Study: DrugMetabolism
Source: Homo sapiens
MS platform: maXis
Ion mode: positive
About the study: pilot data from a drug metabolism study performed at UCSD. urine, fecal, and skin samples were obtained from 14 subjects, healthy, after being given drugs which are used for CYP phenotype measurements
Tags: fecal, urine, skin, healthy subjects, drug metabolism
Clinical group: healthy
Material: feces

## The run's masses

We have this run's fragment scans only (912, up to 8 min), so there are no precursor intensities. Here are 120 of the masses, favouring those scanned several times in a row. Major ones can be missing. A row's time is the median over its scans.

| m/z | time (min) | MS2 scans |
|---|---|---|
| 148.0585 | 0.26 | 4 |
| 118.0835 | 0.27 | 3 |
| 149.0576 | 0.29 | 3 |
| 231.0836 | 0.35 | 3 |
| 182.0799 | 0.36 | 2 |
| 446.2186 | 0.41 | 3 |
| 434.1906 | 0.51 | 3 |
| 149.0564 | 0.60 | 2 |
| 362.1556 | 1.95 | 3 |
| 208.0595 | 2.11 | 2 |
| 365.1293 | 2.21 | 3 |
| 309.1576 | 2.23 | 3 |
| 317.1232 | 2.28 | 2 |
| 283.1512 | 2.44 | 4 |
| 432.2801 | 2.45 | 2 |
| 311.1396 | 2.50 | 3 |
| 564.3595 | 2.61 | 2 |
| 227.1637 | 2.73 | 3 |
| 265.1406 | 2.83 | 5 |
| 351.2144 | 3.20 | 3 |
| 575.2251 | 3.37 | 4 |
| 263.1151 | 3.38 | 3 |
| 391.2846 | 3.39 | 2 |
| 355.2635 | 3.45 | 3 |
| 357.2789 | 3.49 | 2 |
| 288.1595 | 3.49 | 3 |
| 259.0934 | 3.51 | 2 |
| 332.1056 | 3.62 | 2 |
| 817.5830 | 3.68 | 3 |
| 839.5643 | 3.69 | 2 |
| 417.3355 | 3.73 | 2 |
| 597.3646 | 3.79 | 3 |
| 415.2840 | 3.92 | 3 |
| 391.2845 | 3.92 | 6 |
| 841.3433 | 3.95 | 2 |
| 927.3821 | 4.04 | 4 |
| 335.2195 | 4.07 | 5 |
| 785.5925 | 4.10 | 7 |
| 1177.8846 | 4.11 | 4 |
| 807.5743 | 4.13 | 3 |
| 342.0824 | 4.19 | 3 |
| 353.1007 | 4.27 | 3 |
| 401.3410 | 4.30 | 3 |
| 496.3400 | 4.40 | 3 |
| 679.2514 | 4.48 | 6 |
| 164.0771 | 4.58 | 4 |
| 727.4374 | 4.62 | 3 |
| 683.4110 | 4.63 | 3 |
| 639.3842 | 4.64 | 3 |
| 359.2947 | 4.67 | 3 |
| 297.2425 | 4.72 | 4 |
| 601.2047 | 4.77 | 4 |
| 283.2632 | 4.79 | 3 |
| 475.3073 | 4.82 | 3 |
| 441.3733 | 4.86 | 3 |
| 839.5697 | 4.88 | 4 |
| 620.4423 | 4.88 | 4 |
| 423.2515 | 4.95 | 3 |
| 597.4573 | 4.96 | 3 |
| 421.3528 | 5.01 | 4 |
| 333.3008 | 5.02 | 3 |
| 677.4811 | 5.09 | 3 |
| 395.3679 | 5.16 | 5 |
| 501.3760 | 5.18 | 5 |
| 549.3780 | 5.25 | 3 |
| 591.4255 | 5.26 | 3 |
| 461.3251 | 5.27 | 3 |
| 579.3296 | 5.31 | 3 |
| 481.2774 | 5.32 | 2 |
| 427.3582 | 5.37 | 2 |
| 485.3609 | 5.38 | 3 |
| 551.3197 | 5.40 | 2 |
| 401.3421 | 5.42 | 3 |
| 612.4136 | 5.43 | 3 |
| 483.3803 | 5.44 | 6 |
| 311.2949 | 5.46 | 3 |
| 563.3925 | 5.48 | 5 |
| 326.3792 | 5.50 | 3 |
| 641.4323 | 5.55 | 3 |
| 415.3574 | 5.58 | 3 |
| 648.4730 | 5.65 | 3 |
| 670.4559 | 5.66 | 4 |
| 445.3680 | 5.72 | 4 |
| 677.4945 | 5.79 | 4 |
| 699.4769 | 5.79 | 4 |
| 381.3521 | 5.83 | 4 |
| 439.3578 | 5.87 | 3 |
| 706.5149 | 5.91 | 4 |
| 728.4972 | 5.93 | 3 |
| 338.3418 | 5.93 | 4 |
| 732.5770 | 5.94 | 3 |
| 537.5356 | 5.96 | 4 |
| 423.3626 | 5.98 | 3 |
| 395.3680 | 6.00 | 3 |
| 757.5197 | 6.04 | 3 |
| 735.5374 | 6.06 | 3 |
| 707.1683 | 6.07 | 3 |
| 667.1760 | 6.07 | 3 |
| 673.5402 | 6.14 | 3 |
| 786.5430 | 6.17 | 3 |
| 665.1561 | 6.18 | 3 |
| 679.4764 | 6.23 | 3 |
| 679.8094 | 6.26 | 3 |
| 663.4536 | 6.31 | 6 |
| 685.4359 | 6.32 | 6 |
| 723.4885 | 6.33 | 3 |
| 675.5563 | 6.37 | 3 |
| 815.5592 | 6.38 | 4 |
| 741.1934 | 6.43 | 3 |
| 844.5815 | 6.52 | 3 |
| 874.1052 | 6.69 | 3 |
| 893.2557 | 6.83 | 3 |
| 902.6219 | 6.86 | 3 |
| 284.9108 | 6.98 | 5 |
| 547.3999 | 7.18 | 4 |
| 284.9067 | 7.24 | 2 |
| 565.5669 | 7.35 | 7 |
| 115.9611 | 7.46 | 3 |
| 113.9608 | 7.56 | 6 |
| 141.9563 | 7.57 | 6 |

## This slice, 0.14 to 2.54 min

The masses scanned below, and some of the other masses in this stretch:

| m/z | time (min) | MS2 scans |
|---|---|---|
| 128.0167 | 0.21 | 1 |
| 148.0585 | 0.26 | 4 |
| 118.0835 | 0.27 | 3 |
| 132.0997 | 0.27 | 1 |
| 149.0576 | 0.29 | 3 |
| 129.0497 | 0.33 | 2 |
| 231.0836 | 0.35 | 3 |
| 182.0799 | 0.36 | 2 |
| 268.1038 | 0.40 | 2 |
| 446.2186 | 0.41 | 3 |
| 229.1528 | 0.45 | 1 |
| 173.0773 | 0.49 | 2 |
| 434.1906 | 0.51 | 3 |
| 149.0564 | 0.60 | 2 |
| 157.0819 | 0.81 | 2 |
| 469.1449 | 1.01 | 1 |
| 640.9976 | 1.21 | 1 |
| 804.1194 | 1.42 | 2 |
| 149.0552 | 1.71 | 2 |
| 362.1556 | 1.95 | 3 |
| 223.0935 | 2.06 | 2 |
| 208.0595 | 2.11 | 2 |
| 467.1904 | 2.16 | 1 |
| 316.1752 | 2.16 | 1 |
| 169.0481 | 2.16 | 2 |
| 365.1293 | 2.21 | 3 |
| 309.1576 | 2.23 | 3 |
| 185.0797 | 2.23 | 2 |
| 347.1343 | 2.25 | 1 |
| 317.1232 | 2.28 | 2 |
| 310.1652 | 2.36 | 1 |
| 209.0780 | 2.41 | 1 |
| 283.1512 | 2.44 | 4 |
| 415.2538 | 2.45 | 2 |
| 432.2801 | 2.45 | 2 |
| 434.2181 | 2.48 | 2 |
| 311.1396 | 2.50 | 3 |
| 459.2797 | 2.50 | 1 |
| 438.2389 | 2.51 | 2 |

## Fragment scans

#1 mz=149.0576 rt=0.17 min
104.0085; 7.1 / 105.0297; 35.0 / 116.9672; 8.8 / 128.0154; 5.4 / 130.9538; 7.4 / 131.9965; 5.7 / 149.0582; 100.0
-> Tentative composition C7H10NaO2+. A better scan would help confirm this. Estimated probability 0.80.
Peak assignments: 105.0297 C5H6NaO+ (C2H4O lost); 149.0582 C7H10NaO2+ precursor

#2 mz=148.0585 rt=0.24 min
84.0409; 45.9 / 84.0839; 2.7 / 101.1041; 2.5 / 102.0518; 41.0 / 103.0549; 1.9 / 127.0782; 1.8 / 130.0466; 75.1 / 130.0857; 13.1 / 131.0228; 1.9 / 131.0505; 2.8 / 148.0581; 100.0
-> Tentative composition C3H11NNaO4+. This ion alone may not settle the call. Estimated probability 0.83.
Peak assignments: 84.0409 C2H7NNaO+ (CH2O2 + H2O lost); 130.0466 C3H9NNaO3+ (H2O lost); 148.0581 C3H11NNaO4+ precursor

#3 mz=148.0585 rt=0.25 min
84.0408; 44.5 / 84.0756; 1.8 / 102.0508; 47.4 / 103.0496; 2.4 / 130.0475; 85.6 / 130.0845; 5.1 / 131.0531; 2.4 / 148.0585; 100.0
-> Tentative composition C3H11NNaO4+. This ion alone may not settle the call. Estimated probability 0.87.
Peak assignments: 84.0408 C2H7NNaO+ (CH2O2 + H2O lost); 130.0475 C3H9NNaO3+ (H2O lost); 148.0585 C3H11NNaO4+ precursor

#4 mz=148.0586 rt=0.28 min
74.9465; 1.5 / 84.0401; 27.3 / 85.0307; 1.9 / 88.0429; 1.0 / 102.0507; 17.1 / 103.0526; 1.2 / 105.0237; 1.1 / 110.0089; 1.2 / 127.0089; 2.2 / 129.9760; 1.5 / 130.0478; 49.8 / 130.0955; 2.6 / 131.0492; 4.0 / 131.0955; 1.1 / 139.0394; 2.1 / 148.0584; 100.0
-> Likely glutamic acid, NC(CCC(=O)O)C(=O)O (C5H9NO4, [M+H]+). Estimated probability 0.81. Likely class: Carboxylic acids and derivatives. A better scan would help confirm this.
Structure candidates for C5H9NO4 [M+H]+, most likely first: glutamic acid, NC(CCC(=O)O)C(=O)O 0.81; not listed 0.19
Peak assignments: 130.0478 C5H8NO3+ (H2O lost); 148.0584 C5H10NO4+ precursor

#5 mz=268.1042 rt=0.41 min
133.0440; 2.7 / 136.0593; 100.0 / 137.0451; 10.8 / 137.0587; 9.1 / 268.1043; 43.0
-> Likely Adenosine, Nc1ncnc2c1ncn2C1OC(CO)C(O)C1O (C10H13N5O4, [M+H]+). Estimated probability 0.81.
Structure candidates for C10H13N5O4 [M+H]+, most likely first: Adenosine, Nc1ncnc2c1ncn2C1OC(CO)C(O)C1O 0.81; not listed 0.19
Peak assignments: 136.0593 C4H10NO4+; 137.0451 C5H5N4O+; 268.1043 C10H14N5O4+ precursor

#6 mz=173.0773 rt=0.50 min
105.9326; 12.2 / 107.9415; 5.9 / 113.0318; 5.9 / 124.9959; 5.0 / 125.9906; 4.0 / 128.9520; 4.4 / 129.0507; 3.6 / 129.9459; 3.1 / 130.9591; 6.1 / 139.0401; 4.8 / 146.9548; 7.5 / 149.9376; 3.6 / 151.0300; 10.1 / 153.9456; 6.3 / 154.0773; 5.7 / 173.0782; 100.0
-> Tentative composition C6H14NaO4+. This ion alone may not settle the call.

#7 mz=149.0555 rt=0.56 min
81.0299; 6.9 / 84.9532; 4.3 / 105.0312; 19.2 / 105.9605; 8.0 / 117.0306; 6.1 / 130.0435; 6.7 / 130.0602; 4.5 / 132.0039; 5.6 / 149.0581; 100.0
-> Tentative composition C7H10NaO2+. A better scan would help confirm this. Estimated probability 0.53.
Peak assignments: 81.0299 C3H6NaO+ (C4H4O lost); 105.0312 C5H6NaO+ (C2H4O lost); 117.0306 C6H6NaO+ (CH4O lost); 149.0581 C7H10NaO2+ precursor

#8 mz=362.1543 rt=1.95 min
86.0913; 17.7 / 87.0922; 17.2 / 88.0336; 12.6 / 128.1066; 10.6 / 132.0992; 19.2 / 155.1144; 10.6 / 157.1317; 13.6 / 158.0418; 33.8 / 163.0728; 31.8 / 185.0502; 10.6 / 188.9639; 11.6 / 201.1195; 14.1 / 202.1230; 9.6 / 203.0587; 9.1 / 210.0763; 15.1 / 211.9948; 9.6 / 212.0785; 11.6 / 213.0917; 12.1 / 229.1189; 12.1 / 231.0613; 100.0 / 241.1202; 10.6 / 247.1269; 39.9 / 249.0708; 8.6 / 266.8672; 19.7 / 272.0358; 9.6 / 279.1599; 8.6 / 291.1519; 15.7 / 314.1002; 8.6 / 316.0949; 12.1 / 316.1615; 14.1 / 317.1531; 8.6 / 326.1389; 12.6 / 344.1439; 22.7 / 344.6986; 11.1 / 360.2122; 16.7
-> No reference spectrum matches. No formula scored well. Precursor loses H2O to 344.1439. Low-mass fragments fit 87.0922 C4H11N2+.

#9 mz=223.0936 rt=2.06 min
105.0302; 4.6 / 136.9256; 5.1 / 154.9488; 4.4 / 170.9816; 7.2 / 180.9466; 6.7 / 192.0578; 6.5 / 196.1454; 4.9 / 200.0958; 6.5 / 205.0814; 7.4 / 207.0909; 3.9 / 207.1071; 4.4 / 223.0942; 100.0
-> Tentative composition C10H16NaO4+. A better scan would help confirm this.

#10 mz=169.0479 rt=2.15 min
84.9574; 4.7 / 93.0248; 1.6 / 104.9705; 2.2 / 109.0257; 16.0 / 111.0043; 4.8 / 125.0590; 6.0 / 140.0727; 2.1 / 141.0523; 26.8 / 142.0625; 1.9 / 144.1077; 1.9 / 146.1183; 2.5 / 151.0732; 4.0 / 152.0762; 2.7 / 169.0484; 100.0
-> Tentatively 2,6-Dimethoxyquinone, COC1=CC(=O)C=C(OC)C1=O (C8H8O4, [M+H]+). Estimated probability 0.66. Likely class: Organooxygen compounds. A better scan would help confirm this.
Structure candidates for C8H8O4 [M+H]+, most likely first: 2,6-Dimethoxyquinone, COC1=CC(=O)C=C(OC)C1=O 0.66; 2,5-Dimethoxy-1,4-benzoquinone, COC1=CC(=O)C(OC)=CC1=O 0.07; 3,5-dimethoxycyclohexa-3,5-diene-1,2-dione, COC1=CC(=O)C(=O)C(OC)=C1 0.03; 4,5-dimethoxycyclohexa-3,5-diene-1,2-dione, COC1=CC(=O)C(=O)C=C1OC 0.03; not listed 0.21
Peak assignments: 125.0590 C7H9O2+ (CO2 lost); 141.0523 C7H9O3+ (CO lost); 169.0484 C8H9O4+ precursor

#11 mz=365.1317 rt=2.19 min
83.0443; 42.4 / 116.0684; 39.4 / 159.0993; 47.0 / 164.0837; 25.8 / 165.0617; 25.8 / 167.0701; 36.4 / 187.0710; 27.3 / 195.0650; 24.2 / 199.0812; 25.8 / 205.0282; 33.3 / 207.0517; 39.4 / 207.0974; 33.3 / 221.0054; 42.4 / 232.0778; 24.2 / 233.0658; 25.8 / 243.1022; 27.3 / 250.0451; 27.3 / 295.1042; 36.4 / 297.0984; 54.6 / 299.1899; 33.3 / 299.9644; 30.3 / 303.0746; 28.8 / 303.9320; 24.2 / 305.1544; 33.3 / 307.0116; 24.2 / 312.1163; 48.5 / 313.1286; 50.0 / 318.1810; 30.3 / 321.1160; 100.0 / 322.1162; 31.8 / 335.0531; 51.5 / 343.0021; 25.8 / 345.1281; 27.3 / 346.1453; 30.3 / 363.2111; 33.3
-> Tentative composition C20H22NaO5+. This ion alone may not settle the call.

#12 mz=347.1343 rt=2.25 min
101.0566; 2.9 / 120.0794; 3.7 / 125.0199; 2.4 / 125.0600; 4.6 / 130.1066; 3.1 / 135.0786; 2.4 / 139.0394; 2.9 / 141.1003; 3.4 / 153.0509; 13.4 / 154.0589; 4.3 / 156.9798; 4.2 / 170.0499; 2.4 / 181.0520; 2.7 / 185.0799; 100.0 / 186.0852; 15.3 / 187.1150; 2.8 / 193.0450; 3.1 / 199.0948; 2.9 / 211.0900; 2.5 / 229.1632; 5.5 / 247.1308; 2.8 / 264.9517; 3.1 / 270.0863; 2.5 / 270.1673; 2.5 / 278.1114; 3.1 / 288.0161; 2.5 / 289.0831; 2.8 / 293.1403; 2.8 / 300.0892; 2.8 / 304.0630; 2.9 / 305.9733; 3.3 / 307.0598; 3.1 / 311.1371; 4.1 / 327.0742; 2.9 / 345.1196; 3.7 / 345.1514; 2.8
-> Likely formula C15H22O9 ([M+H]+, ion C15H23O9+). Estimated probability 0.82.
Peak assignments: 125.0600 C7H9O2+; 185.0799 C9H13O4+

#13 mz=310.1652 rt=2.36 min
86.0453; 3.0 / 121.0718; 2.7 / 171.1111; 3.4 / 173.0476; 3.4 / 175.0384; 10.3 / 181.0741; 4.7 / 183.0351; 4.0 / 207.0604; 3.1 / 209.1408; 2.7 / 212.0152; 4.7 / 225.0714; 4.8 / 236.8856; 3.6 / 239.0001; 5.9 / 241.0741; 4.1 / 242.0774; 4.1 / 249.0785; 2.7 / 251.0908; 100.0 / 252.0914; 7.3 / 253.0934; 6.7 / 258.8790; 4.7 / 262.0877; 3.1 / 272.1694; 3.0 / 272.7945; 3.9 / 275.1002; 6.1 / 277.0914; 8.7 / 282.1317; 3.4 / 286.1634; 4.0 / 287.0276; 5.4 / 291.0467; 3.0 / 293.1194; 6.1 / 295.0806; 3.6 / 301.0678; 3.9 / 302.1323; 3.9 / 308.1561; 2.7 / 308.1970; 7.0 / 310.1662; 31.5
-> Ion formula C16H24NO5+; adduct and structure open. Estimated probability 0.91. Likely class: Cinnamic acids and derivatives.
Peak assignments: 251.0908 C13H15O5+ (C3H9N lost); 310.1662 C16H24NO5+ precursor

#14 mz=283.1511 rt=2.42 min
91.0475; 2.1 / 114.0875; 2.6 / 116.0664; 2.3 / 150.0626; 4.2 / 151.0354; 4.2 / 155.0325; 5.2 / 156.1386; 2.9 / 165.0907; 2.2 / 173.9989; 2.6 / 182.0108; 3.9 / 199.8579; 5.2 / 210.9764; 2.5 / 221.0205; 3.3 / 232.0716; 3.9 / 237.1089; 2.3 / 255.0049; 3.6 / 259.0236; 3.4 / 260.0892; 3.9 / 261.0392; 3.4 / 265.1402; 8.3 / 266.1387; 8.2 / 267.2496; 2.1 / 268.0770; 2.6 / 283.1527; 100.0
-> Tentative composition C15H23O5+. A better scan would help confirm this.

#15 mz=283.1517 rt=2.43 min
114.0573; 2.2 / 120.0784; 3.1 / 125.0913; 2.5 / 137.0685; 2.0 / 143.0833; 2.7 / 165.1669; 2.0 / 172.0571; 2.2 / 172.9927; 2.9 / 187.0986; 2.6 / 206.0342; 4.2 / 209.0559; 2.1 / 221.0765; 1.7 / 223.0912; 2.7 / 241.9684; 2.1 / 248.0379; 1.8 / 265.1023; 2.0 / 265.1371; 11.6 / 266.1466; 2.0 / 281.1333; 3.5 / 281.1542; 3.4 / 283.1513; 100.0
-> Tentative composition C15H23O5+. A better scan would help confirm this.

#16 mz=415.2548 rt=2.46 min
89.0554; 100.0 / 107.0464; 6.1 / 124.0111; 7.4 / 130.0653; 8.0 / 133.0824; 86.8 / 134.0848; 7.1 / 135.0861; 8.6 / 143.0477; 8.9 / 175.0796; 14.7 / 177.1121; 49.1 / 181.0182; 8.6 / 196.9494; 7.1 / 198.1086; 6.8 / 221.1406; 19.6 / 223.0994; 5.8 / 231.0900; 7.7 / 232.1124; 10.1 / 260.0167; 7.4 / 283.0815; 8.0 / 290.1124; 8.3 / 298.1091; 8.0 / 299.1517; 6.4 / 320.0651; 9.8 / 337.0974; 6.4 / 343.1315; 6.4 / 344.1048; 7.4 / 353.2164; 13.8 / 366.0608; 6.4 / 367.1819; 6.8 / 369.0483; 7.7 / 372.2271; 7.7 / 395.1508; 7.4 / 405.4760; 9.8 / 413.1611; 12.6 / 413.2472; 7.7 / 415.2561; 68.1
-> Tentative composition C18H39O10+. Much of the strong signal is not assigned to this ion.

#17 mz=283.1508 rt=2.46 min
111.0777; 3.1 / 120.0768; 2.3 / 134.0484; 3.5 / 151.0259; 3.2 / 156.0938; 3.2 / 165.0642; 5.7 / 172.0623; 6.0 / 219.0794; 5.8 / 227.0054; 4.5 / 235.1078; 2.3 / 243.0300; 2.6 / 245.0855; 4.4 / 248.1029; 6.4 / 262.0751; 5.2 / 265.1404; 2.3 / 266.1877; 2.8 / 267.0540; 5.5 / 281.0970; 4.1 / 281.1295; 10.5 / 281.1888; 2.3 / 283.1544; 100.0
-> Tentative composition C15H23O5+. A better scan would help confirm this.

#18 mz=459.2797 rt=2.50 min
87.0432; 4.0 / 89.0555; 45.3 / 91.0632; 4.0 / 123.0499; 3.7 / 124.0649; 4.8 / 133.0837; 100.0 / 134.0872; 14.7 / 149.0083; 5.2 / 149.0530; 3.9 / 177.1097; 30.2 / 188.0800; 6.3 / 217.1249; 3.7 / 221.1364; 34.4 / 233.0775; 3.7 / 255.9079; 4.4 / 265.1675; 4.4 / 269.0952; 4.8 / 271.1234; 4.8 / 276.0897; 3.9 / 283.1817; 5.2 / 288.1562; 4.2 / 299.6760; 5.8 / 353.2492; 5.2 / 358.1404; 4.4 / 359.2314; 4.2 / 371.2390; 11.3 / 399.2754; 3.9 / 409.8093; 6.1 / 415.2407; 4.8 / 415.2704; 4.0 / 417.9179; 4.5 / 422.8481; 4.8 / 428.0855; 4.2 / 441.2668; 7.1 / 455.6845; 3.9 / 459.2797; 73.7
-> Ion formula C20H43O11+; adduct and structure open. Estimated probability 0.99. Likely class: Organooxygen compounds. Possibly formed in the source.
Peak assignments: 87.0432 C4H7O2+; 133.0837 C6H13O3+; 149.0083 C4H5O6+; 177.1097 C8H17O4+; 221.1364 C10H21O5+; 353.2492 C17H37O7+; 441.2668 C20H41O10+ (H2O lost); 459.2797 C20H43O11+ precursor

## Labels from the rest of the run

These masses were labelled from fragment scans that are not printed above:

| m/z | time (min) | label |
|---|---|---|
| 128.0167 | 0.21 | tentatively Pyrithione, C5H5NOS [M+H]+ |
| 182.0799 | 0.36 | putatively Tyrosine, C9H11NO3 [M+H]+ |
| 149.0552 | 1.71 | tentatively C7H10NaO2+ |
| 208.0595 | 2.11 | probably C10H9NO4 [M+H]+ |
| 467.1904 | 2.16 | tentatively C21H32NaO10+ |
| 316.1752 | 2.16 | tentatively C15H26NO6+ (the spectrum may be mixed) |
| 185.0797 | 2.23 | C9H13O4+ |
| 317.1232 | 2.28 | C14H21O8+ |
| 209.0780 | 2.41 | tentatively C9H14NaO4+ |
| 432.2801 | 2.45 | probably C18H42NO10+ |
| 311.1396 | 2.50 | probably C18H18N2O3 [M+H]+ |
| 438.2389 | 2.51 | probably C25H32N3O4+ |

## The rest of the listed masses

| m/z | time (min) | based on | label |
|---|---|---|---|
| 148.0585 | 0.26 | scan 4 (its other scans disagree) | likely glutamic acid, C5H9NO4 [M+H]+ |
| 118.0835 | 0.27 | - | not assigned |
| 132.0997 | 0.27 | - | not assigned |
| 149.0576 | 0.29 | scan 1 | tentatively C7H10NaO2+ |
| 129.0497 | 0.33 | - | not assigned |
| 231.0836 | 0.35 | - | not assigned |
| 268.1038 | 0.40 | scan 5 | likely Adenosine, C10H13N5O4 [M+H]+ |
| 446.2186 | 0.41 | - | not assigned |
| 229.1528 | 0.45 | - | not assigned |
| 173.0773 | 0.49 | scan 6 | tentatively C6H14NaO4+ |
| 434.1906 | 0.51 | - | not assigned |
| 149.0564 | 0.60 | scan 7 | tentatively C7H10NaO2+ |
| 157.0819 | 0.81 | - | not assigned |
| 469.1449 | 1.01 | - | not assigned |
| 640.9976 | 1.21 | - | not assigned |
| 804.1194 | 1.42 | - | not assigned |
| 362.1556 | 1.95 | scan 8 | not assigned |
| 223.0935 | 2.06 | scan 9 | tentatively C10H16NaO4+ |
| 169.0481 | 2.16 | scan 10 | tentatively 2,6-Dimethoxyquinone, C8H8O4 [M+H]+ |
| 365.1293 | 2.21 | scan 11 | tentatively C20H22NaO5+ |
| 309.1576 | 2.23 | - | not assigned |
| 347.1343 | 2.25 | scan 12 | probably C15H22O9 [M+H]+ |
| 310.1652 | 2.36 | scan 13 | C16H24NO5+ |
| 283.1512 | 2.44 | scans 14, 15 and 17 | tentatively C15H23O5+ |
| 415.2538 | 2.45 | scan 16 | tentatively C18H39O10+ (the spectrum may be mixed), in a PEG-type series, so probably a contaminant |
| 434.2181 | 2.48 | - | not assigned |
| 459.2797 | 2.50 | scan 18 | C20H43O11+, in a PEG-type series, so probably a contaminant |